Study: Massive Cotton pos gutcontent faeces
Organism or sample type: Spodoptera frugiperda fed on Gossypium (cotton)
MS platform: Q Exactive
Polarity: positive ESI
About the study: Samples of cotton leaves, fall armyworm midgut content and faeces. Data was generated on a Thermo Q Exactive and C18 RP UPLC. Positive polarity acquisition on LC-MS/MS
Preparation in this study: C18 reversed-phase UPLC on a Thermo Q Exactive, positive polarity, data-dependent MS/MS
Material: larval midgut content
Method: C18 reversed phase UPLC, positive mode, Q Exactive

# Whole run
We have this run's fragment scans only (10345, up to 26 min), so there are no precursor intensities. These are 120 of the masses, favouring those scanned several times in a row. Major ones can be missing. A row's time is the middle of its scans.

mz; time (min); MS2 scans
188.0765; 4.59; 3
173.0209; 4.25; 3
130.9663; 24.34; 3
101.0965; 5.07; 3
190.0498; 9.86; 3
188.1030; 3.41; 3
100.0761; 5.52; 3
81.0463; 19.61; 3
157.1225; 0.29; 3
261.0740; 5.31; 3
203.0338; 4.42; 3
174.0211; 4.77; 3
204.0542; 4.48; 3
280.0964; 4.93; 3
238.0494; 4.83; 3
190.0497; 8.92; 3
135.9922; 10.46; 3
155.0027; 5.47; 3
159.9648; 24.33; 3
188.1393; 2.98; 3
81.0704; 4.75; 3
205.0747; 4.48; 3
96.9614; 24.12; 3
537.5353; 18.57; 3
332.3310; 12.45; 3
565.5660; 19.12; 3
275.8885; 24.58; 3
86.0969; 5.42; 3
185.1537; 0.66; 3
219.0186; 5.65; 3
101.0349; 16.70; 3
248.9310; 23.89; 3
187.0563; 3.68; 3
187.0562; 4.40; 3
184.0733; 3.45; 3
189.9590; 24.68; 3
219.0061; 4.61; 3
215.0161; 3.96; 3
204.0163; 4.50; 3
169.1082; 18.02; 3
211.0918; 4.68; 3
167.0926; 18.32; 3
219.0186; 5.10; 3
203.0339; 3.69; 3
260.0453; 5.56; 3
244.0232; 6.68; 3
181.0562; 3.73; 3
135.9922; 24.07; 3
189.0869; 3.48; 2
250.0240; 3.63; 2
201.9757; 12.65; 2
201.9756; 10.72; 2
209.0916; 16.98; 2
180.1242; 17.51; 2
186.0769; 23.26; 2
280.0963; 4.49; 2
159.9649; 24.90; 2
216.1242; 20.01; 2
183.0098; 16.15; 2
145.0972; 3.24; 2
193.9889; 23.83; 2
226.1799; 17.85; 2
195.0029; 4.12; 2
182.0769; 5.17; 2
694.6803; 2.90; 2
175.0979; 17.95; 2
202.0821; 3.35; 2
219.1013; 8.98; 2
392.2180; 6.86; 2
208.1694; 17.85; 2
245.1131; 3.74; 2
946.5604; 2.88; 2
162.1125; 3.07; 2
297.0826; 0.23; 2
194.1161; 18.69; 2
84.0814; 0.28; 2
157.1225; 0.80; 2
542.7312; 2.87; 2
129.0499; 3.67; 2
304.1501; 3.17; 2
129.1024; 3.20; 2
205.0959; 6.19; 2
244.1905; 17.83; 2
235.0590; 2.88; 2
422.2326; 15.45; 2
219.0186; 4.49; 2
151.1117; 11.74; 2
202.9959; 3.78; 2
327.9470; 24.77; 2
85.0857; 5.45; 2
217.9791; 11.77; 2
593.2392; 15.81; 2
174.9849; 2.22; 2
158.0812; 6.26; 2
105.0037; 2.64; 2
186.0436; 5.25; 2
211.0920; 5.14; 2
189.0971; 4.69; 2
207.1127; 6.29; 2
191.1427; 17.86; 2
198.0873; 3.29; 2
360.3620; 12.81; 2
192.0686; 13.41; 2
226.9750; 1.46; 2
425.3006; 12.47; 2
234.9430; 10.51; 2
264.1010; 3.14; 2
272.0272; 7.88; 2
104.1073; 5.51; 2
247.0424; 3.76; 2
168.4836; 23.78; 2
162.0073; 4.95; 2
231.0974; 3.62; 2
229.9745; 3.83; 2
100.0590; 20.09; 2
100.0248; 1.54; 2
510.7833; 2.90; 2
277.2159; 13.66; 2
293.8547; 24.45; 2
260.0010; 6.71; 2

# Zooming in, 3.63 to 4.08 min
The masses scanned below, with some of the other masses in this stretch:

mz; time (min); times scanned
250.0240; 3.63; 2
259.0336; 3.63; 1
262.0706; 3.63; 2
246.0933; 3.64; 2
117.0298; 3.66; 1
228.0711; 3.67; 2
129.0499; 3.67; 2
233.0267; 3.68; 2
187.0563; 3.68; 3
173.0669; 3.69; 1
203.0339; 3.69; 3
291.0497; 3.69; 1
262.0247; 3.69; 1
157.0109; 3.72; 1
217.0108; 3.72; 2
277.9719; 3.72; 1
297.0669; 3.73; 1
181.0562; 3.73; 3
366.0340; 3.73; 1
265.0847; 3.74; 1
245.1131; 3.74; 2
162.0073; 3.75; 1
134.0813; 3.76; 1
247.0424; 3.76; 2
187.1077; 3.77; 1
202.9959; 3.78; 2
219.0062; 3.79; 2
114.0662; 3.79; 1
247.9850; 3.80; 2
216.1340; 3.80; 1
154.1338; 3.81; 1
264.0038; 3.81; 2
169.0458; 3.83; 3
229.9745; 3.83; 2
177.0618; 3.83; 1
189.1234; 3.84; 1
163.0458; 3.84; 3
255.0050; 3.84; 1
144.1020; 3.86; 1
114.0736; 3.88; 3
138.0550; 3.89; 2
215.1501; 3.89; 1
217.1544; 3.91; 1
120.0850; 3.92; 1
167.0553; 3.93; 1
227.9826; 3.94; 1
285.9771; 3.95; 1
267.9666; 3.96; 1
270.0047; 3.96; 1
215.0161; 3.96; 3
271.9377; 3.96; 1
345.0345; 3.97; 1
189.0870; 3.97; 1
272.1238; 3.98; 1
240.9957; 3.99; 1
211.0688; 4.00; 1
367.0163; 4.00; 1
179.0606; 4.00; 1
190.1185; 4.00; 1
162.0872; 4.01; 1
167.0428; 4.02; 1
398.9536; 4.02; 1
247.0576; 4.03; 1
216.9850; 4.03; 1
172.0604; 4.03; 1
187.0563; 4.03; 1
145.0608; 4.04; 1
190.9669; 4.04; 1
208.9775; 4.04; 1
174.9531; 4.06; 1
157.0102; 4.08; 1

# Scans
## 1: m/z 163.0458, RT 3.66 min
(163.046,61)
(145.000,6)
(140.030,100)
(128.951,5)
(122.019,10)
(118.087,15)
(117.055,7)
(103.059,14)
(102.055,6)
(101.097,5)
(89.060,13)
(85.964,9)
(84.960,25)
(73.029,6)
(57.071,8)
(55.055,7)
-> No confident match or formula.

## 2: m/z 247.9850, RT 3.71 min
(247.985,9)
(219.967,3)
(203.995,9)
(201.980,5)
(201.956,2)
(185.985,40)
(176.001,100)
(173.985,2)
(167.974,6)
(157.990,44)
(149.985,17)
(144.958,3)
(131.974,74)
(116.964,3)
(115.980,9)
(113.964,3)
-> Reads as iron adduct ion (FeC6H10NO6+). Confidence 0.85.

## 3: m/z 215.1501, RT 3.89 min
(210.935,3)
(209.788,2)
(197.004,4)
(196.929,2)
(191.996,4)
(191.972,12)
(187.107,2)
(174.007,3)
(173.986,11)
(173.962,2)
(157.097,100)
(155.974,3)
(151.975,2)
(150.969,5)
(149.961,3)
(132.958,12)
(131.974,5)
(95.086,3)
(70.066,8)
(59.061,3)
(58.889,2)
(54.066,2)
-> Low-mass fragments fit 157.097 C7H13N2O2+, 70.066 C4H8N+. Ranked ion formulas (unconfirmed): C9H19N4O2+ 0.09.

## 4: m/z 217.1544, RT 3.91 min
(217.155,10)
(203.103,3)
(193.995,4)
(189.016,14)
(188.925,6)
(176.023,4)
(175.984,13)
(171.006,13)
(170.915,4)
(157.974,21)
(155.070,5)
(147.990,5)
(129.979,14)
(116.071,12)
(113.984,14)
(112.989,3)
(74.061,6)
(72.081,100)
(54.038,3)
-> Likely formula C10H20N2O3 ([M+H]+, ion C10H21N2O3+). Confidence 0.87.
Chance of each structure for C10H20N2O3 [M+H]+:
- 2-(2-aminopentanoylamino)-3-methylbutanoic acid, CCCC(N)C(=O)NC(C(=O)O)C(C)C, p=0.06
- Valylvaline, CC(C)C(N)C(=O)NC(C(=O)O)C(C)C, p=0.06
- other, p=0.88

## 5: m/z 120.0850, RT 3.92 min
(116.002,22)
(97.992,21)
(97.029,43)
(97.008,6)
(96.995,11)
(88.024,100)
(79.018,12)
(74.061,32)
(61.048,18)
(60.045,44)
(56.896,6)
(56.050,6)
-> Not annotated.

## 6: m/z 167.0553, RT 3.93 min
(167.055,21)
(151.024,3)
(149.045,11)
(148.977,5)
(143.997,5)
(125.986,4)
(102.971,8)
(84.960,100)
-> Losses from the precursor: H2O to 149.045. Low-mass fragments fit 149.045 C5H9O5+.

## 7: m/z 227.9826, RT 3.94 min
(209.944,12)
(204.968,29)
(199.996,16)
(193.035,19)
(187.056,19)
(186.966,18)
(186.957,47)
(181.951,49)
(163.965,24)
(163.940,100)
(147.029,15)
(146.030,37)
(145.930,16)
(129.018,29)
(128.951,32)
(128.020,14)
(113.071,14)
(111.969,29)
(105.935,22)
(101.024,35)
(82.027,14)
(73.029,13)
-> Likely inorganic or metal-containing ion. A better scan would help confirm this. Confidence 0.78.

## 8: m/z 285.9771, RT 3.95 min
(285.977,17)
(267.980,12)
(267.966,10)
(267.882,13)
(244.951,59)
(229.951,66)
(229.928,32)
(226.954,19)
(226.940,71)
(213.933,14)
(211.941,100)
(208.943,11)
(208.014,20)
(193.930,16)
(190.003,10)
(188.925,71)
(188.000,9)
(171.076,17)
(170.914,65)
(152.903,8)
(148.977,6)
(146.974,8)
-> Likely inorganic or metal-containing ion. Confidence 0.80.

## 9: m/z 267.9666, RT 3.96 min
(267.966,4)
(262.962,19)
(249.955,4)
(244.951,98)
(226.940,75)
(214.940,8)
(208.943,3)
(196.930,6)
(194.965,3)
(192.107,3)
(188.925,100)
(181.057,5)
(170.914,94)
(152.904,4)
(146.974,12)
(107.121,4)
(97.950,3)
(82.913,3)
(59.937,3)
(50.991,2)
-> Likely inorganic or metal-containing ion. Confidence 0.80.

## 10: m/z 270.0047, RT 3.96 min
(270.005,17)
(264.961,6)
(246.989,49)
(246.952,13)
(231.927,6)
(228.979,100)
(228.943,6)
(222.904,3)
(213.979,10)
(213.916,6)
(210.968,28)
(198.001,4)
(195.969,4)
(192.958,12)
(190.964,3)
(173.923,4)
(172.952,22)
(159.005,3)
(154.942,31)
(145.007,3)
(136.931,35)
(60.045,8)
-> Likely inorganic or metal-containing ion. Confidence 0.80.

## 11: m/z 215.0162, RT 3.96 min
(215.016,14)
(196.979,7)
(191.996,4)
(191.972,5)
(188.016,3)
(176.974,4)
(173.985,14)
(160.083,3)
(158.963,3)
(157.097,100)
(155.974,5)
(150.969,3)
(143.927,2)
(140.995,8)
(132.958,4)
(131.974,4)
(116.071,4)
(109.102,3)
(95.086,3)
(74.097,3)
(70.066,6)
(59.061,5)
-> The ion is C6H8NaO7+. This ion alone may not settle the call. Much of the strong signal is not assigned to this ion.

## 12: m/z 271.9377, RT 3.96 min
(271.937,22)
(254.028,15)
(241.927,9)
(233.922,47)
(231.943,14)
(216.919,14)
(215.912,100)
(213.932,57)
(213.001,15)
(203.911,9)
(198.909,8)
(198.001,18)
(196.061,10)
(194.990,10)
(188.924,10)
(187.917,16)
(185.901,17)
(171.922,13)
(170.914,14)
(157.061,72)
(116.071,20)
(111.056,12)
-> Likely inorganic or metal-containing ion. Confidence 0.80.

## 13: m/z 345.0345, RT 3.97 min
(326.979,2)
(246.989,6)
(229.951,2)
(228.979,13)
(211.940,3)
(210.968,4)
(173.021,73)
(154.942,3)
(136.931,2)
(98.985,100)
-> Tentatively Glycerol 3-phosphate, O=P(O)(O)OCC(O)CO or a related isomer (C3H9O6P, [2M+H]+). This ion alone may not settle the call. Confidence 0.51.

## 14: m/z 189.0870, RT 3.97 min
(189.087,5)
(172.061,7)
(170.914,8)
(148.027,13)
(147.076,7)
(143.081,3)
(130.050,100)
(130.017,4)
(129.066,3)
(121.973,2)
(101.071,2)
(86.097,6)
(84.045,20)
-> [M+H]+ of Aceglutamide (C7H12N2O4); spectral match. CC(=O)NC(CCC(N)=O)C(=O)O

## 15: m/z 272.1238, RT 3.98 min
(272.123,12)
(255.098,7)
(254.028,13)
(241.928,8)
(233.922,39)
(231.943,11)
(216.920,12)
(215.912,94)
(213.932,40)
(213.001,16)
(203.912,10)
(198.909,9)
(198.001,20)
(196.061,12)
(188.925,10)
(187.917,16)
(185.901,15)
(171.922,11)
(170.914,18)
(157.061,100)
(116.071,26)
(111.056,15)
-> Likely formula C11H17N3O5 ([M+H]+, ion C11H18N3O5+). Much of the strong signal is not assigned to this ion.

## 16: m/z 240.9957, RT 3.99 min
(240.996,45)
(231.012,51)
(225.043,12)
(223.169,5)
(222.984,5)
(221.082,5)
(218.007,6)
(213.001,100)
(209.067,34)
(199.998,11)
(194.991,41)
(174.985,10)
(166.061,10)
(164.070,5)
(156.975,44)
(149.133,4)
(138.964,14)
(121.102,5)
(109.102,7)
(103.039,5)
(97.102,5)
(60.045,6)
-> Losses from the precursor: CO to 213.001, CH2O2 to 194.991.

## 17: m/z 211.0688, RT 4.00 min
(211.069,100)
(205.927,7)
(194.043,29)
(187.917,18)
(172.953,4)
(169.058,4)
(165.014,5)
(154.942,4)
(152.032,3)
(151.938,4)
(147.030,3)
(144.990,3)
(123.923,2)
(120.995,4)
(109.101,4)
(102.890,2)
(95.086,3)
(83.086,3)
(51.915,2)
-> Appears at about the same time as scan 14, and together they fit one molecule, C7H12N2O4, as [M+H]+ there and [M+Na]+ here. The ion is then C7H12N2NaO4+.

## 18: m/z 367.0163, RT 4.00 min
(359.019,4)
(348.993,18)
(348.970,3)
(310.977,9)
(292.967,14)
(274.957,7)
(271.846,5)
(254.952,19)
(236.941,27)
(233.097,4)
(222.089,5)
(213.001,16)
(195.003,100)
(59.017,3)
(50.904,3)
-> Elutes with scan 13, and together they fit one molecule, C3H9O6P, as [2M+H]+ there and [2M+Na]+ here. That would make the ion C6H18NaO12P2+.

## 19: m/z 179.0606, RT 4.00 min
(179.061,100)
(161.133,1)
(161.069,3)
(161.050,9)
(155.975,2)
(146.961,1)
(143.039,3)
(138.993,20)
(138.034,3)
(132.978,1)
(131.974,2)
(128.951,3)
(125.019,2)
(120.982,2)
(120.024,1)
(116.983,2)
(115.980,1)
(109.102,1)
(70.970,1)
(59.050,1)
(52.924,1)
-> Losses from the precursor: H2O to 161.050, 2 H2O to 143.039.

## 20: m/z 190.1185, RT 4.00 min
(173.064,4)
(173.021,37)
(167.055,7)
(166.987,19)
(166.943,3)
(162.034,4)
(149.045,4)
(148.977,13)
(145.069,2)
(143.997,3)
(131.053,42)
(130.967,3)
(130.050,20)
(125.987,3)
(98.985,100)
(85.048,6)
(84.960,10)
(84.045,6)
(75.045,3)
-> Low-mass fragments fit 130.050 C5H8NO3+, 84.045 C4H6NO+.

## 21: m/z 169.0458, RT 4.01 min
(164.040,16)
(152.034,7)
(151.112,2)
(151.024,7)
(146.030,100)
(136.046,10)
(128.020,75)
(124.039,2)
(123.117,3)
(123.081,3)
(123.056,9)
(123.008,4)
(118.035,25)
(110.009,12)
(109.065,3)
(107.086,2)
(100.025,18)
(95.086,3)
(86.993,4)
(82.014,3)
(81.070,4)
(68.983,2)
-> Reads as magnesium adduct ion (MgC5H9N2O3+). A better scan would help confirm this. Confidence 0.91.

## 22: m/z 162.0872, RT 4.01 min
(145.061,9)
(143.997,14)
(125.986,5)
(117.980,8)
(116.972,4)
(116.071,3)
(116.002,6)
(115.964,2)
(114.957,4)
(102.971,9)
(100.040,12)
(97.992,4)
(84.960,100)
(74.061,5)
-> Fragments: 145.061 C5H9N2O3+, 100.040 C4H6NO2+, 74.061 C3H8NO+. Best ion formula, uncertain: C5H12N3O3+. Much of the strong signal is not assigned to this ion.

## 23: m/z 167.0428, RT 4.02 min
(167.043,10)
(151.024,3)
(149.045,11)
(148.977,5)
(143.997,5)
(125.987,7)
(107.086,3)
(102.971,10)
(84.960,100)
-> The ion is C5H8N2NaO3+. This ion alone may not settle the call. Much of the strong signal is not assigned to this ion.

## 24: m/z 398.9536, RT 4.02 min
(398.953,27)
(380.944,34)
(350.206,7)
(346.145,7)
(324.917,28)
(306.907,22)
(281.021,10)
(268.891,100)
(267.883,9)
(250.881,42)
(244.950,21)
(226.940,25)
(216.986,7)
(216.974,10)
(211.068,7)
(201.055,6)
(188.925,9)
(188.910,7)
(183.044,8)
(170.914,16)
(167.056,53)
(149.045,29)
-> Losses from the precursor: H2O to 380.944. Low-mass fragments fit 149.045 C5H9O5+.

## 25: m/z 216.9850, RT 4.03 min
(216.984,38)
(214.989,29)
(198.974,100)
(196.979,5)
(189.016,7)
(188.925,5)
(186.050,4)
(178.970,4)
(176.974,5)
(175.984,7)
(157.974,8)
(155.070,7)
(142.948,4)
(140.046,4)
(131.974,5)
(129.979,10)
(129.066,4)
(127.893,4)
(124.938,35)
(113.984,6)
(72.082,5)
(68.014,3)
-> Elutes with scan 13, and together they fit one molecule, C3H9O6P, as [2M+H]+ there and [M+2Na-H]+ here. Going by this scan only: Losses from the precursor: H2O to 198.974.

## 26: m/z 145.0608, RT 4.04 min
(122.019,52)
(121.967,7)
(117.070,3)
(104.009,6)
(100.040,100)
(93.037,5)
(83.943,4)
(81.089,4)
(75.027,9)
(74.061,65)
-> Losses from the precursor: CH3NO to 100.040. Likely formula C5H8N2O3 ([M+H]+, ion C5H9N2O3+). Confidence 0.76.

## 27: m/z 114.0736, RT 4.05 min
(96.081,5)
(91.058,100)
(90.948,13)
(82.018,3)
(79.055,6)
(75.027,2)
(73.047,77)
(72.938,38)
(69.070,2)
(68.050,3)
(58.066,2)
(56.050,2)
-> No annotation.

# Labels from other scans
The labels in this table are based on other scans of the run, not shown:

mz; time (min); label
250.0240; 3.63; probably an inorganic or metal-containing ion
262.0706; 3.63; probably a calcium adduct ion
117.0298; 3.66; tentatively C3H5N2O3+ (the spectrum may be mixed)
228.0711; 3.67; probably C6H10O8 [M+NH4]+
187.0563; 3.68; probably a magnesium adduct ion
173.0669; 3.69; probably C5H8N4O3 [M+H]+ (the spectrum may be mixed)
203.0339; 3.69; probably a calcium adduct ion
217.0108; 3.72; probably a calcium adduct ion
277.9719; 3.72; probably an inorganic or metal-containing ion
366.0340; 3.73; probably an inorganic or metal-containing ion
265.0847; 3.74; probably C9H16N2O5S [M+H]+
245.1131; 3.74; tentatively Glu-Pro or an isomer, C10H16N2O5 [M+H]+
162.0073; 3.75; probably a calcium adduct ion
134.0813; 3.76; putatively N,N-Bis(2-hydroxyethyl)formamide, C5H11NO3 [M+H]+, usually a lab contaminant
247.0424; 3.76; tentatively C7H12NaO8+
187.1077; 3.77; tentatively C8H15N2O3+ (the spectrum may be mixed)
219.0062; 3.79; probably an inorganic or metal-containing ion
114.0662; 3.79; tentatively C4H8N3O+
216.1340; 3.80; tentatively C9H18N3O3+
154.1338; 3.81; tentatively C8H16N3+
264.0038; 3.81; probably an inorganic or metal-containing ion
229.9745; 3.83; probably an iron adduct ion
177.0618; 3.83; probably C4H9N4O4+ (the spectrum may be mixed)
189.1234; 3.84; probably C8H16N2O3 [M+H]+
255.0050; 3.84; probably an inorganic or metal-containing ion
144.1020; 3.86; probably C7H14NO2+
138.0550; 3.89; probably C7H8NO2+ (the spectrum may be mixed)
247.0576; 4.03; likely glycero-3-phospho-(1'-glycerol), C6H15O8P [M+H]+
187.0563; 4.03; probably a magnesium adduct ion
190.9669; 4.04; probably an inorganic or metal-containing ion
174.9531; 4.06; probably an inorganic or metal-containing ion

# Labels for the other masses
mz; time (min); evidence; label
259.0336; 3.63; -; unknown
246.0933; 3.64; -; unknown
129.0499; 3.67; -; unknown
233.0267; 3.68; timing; probably [M+Na]+ of the molecule that gives 228.0711 (C6H10O8)
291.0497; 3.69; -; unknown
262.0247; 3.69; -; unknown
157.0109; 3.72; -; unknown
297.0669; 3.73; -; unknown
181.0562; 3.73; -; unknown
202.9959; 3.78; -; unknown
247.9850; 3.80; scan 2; probably an iron adduct ion
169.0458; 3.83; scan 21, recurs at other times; probably a magnesium adduct ion (perhaps background, or a peak's tail)
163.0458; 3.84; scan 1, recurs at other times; unknown (perhaps background, or a peak's tail)
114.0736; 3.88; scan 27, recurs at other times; unknown (perhaps background, or a peak's tail)
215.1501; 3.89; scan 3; unknown
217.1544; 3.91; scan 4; probably C10H20N2O3 [M+H]+
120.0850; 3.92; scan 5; unknown
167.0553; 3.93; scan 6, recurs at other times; unknown (perhaps background, or a peak's tail)
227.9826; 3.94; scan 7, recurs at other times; probably an inorganic or metal-containing ion (perhaps background, or a peak's tail)
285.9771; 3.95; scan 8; probably an inorganic or metal-containing ion
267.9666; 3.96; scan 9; probably an inorganic or metal-containing ion
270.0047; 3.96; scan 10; probably an inorganic or metal-containing ion
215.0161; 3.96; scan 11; probably C6H8NaO7+ (the spectrum may be mixed)
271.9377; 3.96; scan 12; probably an inorganic or metal-containing ion
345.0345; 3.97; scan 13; tentatively Glycerol 3-phosphate or an isomer, C3H9O6P [2M+H]+
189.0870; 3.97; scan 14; putatively Aceglutamide, C7H12N2O4 [M+H]+
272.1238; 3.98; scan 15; probably C11H17N3O5 [M+H]+ (the spectrum may be mixed)
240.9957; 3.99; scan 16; unknown
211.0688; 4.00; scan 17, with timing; probably [M+Na]+ of the molecule that gives 189.0870 (putatively Aceglutamide)
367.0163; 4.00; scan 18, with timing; probably [2M+Na]+ of the molecule that gives 345.0345 (tentatively Glycerol 3-phosphate or an isomer)
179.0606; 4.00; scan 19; unknown
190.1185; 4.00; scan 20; unknown
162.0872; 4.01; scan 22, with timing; probably [M+NH4]+ of the molecule that gives 145.0608 (C5H8N2O3)
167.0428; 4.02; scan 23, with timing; probably [M+Na]+ of the molecule that gives 145.0608 (C5H8N2O3)
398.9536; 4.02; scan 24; unknown
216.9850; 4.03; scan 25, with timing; probably [M+2Na-H]+ of the molecule that gives 345.0345 (tentatively Glycerol 3-phosphate or an isomer)
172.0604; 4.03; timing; probably [M+H-NH3]+ of the molecule that gives 189.0870 (putatively Aceglutamide)
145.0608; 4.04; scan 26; probably C5H8N2O3 [M+H]+
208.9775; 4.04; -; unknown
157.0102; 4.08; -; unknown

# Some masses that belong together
- At 3.67 min, 2 masses probably come from one molecule, C6H10O8: 228.0711 [M+NH4]+ and 233.0267 [M+Na]+.
- At 3.97 min, 3 masses probably come from one molecule, tentatively Glycerol 3-phosphate or an isomer (C3H9O6P): 345.0345 [2M+H]+, 216.9850 [M+2Na-H]+ and 367.0163 [2M+Na]+.
- At 3.97 min, 3 masses probably come from one molecule, putatively Aceglutamide (C7H12N2O4): 189.0870 [M+H]+, 211.0688 [M+Na]+ and 172.0604 [M+H-NH3]+.
- At 4.04 min, 3 masses probably come from one molecule, C5H8N2O3: 145.0608 [M+H]+, 167.0428 [M+Na]+ and 162.0872 [M+NH4]+.